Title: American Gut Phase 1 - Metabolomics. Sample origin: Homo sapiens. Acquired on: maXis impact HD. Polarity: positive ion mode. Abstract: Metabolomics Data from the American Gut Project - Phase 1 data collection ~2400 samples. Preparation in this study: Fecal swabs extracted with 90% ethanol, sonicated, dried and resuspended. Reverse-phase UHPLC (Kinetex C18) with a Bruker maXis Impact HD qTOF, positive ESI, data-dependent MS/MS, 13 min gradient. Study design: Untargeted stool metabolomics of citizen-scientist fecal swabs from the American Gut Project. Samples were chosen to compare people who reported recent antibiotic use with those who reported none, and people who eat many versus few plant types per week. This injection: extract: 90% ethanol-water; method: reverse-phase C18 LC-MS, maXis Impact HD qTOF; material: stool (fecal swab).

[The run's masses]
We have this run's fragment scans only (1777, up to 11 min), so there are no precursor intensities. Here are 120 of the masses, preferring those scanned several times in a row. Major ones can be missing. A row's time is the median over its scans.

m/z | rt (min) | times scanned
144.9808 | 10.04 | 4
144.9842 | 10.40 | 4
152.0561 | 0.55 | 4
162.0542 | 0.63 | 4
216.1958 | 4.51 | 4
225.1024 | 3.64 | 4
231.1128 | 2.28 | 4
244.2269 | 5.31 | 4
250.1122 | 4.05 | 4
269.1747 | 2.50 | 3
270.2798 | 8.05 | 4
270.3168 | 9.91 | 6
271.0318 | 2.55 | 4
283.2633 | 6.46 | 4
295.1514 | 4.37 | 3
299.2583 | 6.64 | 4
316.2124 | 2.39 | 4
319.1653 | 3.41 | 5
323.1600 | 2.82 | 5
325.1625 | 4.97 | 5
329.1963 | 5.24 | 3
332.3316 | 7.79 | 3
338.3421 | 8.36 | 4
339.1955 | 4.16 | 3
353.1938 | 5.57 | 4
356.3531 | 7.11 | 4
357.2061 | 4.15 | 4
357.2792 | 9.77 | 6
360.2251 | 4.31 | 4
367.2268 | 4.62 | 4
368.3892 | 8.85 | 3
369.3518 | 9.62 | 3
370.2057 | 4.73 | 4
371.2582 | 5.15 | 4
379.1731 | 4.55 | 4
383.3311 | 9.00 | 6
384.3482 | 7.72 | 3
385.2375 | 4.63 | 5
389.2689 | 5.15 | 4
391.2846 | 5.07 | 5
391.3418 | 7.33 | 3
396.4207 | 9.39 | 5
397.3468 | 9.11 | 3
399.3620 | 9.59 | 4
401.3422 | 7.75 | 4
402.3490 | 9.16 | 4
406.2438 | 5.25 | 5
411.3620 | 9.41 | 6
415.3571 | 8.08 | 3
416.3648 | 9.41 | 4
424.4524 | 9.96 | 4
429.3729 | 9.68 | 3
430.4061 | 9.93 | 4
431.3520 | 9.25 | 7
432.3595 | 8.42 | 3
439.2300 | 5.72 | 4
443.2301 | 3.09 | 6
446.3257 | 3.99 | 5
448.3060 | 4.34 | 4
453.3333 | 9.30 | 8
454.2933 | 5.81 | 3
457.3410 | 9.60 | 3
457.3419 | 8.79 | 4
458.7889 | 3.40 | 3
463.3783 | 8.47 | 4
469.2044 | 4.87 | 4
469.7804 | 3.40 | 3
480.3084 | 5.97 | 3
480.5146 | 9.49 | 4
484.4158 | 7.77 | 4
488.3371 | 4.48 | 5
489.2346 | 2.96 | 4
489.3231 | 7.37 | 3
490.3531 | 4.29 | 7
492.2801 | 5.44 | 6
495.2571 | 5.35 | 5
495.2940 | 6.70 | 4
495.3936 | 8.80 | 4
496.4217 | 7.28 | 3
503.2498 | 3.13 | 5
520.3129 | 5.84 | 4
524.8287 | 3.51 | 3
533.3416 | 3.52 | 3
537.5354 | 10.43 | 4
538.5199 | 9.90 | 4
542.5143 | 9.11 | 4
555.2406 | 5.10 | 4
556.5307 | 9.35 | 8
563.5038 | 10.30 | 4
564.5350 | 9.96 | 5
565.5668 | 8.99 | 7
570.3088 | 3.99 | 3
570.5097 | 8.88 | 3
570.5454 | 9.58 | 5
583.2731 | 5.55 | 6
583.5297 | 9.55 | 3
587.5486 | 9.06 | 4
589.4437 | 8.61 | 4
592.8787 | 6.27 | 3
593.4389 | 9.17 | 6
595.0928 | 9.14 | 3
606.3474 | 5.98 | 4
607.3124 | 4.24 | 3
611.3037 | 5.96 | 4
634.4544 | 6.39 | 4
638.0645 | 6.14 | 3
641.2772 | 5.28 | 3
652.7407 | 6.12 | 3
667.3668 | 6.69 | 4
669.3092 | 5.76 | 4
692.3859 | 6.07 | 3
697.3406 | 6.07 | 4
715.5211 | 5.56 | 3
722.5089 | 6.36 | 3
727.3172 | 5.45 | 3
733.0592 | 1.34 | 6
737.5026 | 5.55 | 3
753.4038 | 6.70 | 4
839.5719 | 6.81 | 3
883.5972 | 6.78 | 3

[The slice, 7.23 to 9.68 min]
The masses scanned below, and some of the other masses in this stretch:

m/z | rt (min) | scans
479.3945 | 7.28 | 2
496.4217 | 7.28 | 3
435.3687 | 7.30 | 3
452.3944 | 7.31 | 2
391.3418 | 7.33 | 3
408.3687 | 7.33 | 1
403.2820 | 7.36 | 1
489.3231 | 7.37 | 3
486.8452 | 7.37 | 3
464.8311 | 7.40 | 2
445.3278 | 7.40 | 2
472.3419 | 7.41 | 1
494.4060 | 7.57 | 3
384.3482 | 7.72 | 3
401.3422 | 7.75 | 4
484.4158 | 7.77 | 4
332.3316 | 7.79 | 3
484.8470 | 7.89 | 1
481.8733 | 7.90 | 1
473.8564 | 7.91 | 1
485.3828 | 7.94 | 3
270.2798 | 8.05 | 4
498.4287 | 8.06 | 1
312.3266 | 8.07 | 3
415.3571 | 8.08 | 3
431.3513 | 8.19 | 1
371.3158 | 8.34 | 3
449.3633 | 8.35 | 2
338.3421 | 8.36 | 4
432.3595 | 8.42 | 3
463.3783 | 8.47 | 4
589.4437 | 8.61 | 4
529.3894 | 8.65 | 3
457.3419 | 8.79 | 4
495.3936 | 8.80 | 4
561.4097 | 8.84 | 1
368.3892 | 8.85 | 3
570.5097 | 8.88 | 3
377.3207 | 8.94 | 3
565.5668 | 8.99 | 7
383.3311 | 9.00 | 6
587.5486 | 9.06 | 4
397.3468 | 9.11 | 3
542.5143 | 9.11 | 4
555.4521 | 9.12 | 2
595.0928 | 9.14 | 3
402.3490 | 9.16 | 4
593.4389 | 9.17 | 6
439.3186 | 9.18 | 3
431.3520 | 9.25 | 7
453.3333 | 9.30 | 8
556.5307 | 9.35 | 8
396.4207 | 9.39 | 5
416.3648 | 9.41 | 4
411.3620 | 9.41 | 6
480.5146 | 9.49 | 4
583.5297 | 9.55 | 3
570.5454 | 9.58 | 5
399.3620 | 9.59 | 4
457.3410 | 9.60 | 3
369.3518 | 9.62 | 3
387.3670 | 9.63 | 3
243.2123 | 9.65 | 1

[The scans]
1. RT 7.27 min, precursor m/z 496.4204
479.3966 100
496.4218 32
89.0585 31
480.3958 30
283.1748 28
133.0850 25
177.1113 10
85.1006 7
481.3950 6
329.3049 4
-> Ion formula probably C26H58NO7+. A better scan would help confirm this.

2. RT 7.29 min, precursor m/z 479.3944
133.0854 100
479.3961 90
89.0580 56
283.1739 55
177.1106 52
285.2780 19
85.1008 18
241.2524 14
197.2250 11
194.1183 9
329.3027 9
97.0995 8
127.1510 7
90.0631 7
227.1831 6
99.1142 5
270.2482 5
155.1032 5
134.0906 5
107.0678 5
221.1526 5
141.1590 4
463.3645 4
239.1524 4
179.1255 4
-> Ion C26H55O7+, likely [M+H]+ of C26H54O7; structure open. A better scan would help confirm this. Estimated probability 0.76.
Possible structures for C26H54O7 [M+H]+ (probability):
3,6,9,12,15,18-Hexaoxadotriacontan-1-ol, CCCCCCCCCCCCCCOCCOCCOCCOCCOCCOCCO 0.31
CCCCCCCCOCCOCCOCCOCCOCCOCCOCCCCCC 0.03
something else 0.66
Annotated peaks:
85.1008 C6H13+
197.2250 C14H29+
221.1526 C14H21O2+
241.2524 C16H33O+
283.1739 C12H27O7+
285.2780 C18H37O2+
329.3027 C20H41O3+
463.3645 C25H51O7+
479.3961 C26H55O7+ precursor

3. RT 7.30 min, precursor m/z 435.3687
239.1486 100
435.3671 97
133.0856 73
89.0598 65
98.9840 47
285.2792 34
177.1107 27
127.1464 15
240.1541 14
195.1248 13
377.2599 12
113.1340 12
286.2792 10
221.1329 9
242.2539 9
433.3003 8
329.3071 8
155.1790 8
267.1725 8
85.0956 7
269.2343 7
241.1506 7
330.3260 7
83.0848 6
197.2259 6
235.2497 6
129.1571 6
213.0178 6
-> Ion C24H51O6+, likely [M+H]+ of C24H50O6; structure open. A better scan would help confirm this. Estimated probability 0.77.
Possible structures for C24H50O6 [M+H]+ (probability):
CCCCCCCCCCCCCCOCCOCCOCCOCCOCCO 0.34
CCCCCCCCOCCOCCOCCOCCOCCOCCCCCC 0.17
CCCCCCCOCCOCCOCCOCCOCCOCCCCCCC 0.04
CCCCCCCCCCOCCOCCOCCOCCOCCOCCCC 0.03
something else 0.42
Annotated peaks:
83.0848 C6H11+
155.1790 C11H23+
197.2259 C14H29+
239.1486 C10H23O6+
285.2792 C18H37O2+
435.3671 C24H51O6+ precursor

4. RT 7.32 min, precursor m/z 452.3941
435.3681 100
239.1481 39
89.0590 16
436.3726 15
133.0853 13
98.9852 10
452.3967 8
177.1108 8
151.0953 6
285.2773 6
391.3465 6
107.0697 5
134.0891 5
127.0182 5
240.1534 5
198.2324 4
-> Appears at about the same time as scan 3, and the two masses fit one molecule, C24H50O6, as [M+H]+ there and [M+NH4]+ here. That would make the ion C24H54NO6+.
Possible structures for C24H50O6 [M+NH4]+ (probability):
CCCCCCCCCCCCCCOCCOCCOCCOCCOCCO 0.14
something else 0.86
Annotated peaks:
107.0697 C4H11O3+
151.0953 C6H15O4+
239.1481 C10H23O6+
435.3681 C24H51O6+
452.3967 C24H54NO6+ precursor

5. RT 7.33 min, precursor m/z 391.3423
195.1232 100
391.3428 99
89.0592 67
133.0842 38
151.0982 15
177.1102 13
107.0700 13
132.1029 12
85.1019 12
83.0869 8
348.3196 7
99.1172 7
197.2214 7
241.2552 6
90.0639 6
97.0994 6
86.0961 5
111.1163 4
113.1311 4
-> Ion C22H47O5+, likely [M+H]+ of C22H46O5; structure open. A better scan would help confirm this. Estimated probability 0.73.
Possible structures for C22H46O5 [M+H]+ (probability):
2-[2-[2-(2-tetradecoxyethoxy)ethoxy]ethoxy]ethanol, CCCCCCCCCCCCCCOCCOCCOCCOCCO 0.31
2-[2-[2-(2-tetradecan-6-yloxyethoxy)ethoxy]ethoxy]ethanol, CCCCCCCCC(CCCCC)OCCOCCOCCOCCO 0.04
something else 0.65
Annotated peaks:
85.1019 C6H13+
99.1172 C7H15+
107.0700 C4H11O3+
111.1163 C8H15+
195.1232 C8H19O5+
391.3428 C22H47O5+ precursor

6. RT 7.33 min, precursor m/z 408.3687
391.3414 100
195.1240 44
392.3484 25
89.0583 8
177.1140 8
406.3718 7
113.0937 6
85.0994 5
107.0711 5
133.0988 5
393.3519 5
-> Appears at about the same time as scan 5, and together they fit one molecule, C22H46O5, as [M+H]+ there and [M+NH4]+ here. [M+NH4]+ of C22H46O5; a weak lead is 2-[2-[2-(2-tetradecoxyethoxy)ethoxy]ethoxy]ethanol, CCCCCCCCCCCCCCOCCOCCOCCOCCO or something close to it. Estimated probability 0.61. Class: Organooxygen compounds. A better scan would help confirm this.
Annotated peaks:
391.3414 C22H47O5+

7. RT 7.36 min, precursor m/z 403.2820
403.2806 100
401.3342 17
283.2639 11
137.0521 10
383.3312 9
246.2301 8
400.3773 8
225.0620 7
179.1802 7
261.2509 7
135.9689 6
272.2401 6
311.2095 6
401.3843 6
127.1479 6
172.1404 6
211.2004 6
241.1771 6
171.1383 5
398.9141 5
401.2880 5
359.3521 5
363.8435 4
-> Ion formula probably C23H40NaO4+. This ion alone may not settle the call.

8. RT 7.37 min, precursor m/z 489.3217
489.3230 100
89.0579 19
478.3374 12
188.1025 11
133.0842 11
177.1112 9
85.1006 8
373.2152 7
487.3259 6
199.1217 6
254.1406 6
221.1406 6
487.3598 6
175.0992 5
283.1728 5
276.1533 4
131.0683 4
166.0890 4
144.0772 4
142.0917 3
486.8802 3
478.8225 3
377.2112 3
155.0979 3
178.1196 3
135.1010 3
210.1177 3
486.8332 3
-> Small ions: 135.1010 C6H15O3+, 85.1006 C6H13+.

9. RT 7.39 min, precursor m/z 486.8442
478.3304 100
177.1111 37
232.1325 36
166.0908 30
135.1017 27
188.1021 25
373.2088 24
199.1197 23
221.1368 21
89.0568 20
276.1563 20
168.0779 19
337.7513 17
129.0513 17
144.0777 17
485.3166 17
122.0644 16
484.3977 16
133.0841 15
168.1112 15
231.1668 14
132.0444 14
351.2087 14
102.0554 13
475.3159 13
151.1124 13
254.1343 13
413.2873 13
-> Small ions: 151.1124 C10H15O+, 135.1017 C6H15O3+, 102.0554 C4H8NO2+.

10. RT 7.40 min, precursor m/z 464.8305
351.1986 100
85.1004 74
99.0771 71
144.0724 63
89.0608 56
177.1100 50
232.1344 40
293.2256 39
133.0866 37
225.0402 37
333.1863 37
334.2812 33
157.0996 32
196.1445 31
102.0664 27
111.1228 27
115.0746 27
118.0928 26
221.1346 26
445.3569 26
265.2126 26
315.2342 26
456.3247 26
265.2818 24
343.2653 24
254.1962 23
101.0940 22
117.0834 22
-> Small ions: 133.0866 C6H13O3+, 85.1004 C6H13+. Often a marker: 133.0866 (polyethylene glycol unit); isomers are possible.

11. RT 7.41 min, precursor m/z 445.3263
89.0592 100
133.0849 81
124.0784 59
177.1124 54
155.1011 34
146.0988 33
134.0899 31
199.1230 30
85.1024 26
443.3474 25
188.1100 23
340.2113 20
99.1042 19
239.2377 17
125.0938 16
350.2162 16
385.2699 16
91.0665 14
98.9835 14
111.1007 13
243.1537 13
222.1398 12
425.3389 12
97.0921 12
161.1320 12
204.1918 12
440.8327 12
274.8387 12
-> Small ions: 161.1320 C12H17+, 89.0592 C4H9O2+. Often a marker: 89.0592 (polyethylene glycol unit); isomers are possible.

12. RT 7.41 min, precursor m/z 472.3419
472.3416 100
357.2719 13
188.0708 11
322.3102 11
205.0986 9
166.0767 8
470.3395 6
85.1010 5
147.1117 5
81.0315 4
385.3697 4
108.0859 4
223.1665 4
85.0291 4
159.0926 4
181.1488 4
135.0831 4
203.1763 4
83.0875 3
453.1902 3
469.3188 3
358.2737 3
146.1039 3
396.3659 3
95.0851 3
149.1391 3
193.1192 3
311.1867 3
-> Ion formula probably C29H46NO4+.

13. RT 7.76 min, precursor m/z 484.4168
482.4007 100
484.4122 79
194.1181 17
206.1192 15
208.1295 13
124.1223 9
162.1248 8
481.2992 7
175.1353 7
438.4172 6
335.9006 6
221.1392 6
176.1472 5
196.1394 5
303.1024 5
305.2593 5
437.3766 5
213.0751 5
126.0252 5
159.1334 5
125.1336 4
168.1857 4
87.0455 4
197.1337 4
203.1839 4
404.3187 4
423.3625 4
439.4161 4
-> Formula candidates: C32H54NO2+, score 0.23.

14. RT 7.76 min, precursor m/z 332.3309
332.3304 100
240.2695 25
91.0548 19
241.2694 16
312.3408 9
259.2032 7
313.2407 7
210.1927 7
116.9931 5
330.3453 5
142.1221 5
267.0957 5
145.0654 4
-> [M]+ of C23H42N: Benzyl-dimethyl-tetradecylammonium, CCCCCCCCCCCCCC[N+](C)(C)Cc1ccccc1, or an isomer much like it.

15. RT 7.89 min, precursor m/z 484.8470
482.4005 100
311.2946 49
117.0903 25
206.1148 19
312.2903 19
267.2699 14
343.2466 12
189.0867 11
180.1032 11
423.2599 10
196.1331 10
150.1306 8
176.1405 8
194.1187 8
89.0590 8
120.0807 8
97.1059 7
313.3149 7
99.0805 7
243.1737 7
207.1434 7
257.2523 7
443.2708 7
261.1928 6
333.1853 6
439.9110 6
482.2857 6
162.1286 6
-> Small ions: 120.0807 C8H10N+, 99.0805 C6H11O+, 89.0590 C4H9O2+.

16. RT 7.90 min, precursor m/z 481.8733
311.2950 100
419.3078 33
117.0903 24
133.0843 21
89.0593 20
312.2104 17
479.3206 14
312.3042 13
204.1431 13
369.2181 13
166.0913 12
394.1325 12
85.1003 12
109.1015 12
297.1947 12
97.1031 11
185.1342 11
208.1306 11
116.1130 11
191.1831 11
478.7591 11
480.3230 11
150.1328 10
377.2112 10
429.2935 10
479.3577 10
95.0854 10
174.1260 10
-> Small ions: 109.1015 C8H13+, 95.0854 C7H11+, 89.0593 C4H9O2+, 85.1003 C6H13+. Often a marker: 89.0593 (polyethylene glycol unit); isomers are possible.

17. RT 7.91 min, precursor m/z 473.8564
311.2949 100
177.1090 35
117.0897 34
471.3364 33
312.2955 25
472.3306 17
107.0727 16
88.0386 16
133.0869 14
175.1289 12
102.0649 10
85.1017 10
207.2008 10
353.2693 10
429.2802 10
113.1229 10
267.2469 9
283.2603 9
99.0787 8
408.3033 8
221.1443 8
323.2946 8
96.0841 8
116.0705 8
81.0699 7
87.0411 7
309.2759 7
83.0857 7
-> Small ions: 116.0705 C5H10NO2+, 88.0386 C3H6NO2+, 85.1017 C6H13+, 83.0857 C6H11+, 81.0699 C6H9+.

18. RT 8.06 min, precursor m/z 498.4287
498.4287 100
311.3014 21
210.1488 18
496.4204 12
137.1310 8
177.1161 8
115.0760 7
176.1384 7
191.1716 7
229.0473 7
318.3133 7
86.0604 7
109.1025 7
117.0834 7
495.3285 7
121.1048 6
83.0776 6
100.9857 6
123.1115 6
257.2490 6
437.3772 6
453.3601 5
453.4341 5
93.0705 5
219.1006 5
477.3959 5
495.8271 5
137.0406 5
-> Small ions: 115.0760 C6H11O2+, 93.0705 C7H9+, 86.0604 C4H8NO+.

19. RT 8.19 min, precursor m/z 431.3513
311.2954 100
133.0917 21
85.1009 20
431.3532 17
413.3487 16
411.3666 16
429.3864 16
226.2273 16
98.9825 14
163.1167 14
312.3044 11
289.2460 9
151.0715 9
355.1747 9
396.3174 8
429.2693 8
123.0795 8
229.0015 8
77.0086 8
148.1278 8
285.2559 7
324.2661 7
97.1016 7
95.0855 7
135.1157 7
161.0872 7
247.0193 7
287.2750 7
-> Ion formula probably C28H47O3+. Estimated probability 0.84.
Annotated peaks:
85.1009 C6H13+
95.0855 C7H11+
97.1016 C7H13+
123.0795 C8H11O+
135.1157 C10H15+
285.2559 C21H33+
311.2954 C20H39O2+
431.3532 C28H47O3+ precursor

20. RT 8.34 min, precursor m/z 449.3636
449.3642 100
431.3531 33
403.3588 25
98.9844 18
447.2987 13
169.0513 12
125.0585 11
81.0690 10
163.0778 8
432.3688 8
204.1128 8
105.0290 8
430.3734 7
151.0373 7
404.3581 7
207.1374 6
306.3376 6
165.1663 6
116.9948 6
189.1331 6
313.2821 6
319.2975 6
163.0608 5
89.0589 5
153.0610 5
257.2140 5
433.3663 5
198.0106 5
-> Ion formula probably C28H49O4+.

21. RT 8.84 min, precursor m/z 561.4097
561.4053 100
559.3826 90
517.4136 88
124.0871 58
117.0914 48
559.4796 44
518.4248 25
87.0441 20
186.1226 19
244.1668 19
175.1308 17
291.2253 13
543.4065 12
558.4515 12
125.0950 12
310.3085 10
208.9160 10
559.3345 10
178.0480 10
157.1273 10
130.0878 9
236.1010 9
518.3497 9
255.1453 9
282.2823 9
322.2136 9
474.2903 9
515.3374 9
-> Small ions: 117.0914 C6H13O2+, 87.0441 C4H7O2+.

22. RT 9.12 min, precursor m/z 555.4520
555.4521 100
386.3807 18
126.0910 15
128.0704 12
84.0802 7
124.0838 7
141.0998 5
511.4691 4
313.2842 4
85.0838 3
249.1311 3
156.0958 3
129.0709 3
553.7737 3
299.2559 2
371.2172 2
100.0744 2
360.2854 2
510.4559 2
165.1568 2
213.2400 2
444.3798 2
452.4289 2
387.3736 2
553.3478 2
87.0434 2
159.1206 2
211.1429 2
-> Small ions: 87.0434 C4H7O2+, 84.0802 C5H10N+. Often a marker: 84.0802 (lysine or pipecolate immonium); isomers are possible.

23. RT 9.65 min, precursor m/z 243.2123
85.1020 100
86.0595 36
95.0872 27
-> Ion formula probably C18H27+. May be an in-source fragment. Estimated probability 0.81.
Annotated peaks:
85.1020 C6H13+

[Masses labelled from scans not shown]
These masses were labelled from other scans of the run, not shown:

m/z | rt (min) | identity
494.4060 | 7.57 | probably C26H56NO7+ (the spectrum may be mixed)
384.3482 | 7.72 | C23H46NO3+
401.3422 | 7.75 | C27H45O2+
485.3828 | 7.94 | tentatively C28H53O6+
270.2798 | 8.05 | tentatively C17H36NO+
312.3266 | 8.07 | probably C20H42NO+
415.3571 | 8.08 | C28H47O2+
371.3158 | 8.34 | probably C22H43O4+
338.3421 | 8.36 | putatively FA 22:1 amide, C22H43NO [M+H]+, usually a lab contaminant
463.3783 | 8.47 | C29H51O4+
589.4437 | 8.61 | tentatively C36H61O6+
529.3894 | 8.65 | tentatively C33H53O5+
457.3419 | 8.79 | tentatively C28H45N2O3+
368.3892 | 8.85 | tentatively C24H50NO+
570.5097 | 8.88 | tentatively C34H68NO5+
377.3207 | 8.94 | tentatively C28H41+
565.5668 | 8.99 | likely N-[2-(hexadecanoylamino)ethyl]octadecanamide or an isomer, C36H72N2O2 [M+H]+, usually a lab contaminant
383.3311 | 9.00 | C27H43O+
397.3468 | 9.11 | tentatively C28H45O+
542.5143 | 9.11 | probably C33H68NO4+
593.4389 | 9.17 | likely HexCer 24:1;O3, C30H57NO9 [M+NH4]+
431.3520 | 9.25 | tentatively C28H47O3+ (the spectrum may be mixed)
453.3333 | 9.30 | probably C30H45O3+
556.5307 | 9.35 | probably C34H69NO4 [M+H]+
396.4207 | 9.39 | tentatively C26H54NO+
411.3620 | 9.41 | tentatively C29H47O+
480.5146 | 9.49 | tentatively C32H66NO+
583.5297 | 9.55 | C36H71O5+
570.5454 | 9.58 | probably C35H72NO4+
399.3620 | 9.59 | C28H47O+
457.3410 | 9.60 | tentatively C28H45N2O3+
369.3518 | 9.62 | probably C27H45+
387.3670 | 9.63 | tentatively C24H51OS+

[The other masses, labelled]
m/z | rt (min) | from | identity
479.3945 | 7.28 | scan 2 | probably C26H54O7 [M+H]+
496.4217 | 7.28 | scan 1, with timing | probably [M+NH4]+ of the molecule that gives 479.3945 (C26H54O7)
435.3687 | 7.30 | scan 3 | probably C24H50O6 [M+H]+
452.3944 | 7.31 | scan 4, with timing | probably [M+NH4]+ of the molecule that gives 435.3687 (C24H50O6)
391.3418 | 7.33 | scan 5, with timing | probably [M+H]+ of the molecule that gives 408.3687 (C22H46O5), usually a lab contaminant
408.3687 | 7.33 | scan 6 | tentatively 2-[2-[2-(2-tetradecoxyethoxy)ethoxy]ethoxy]ethanol or an isomer, C22H46O5 [M+NH4]+, usually a lab contaminant
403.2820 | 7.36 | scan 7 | tentatively C23H40NaO4+
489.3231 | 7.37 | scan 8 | not assigned
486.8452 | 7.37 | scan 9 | not assigned
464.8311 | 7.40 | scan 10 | not assigned
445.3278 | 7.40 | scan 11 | not assigned
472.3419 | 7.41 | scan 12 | tentatively C29H46NO4+
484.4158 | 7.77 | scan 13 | not assigned
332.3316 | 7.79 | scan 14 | likely Benzyl-dimethyl-tetradecylammonium or an isomer, C23H42N [M]+, usually a lab contaminant
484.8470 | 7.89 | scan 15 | not assigned
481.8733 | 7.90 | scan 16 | not assigned
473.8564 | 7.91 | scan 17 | not assigned
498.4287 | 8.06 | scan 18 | not assigned
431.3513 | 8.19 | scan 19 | tentatively C28H47O3+
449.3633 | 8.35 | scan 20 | tentatively C28H49O4+
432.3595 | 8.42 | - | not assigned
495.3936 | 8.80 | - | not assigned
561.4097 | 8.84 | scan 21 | not assigned
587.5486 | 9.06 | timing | probably [M+Na]+ of the molecule that gives 565.5668 (likely N-[2-(hexadecanoylamino)ethyl]octadecanamide or an isomer), usually a lab contaminant
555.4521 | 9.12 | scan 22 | not assigned
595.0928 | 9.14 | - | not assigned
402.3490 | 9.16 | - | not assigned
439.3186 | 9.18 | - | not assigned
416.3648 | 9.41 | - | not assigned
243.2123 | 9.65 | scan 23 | tentatively C18H27+

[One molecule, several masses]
- At 7.28 min, 2 masses probably come from one molecule, C26H54O7: 479.3945 [M+H]+ and 496.4217 [M+NH4]+.
- At 7.30 min, 2 masses probably come from one molecule, C24H50O6: 435.3687 [M+H]+ and 452.3944 [M+NH4]+.
- At 7.33 min, 2 masses probably come from one molecule, tentatively 2-[2-[2-(2-tetradecoxyethoxy)ethoxy]ethoxy]ethanol or an isomer (C22H46O5), usually a lab contaminant: 408.3687 [M+NH4]+ and 391.3418 [M+H]+.
- At 8.99 min, 2 masses probably come from one molecule, likely N-[2-(hexadecanoylamino)ethyl]octadecanamide or an isomer (C36H72N2O2), usually a lab contaminant: 565.5668 [M+H]+ and 587.5486 [M+Na]+.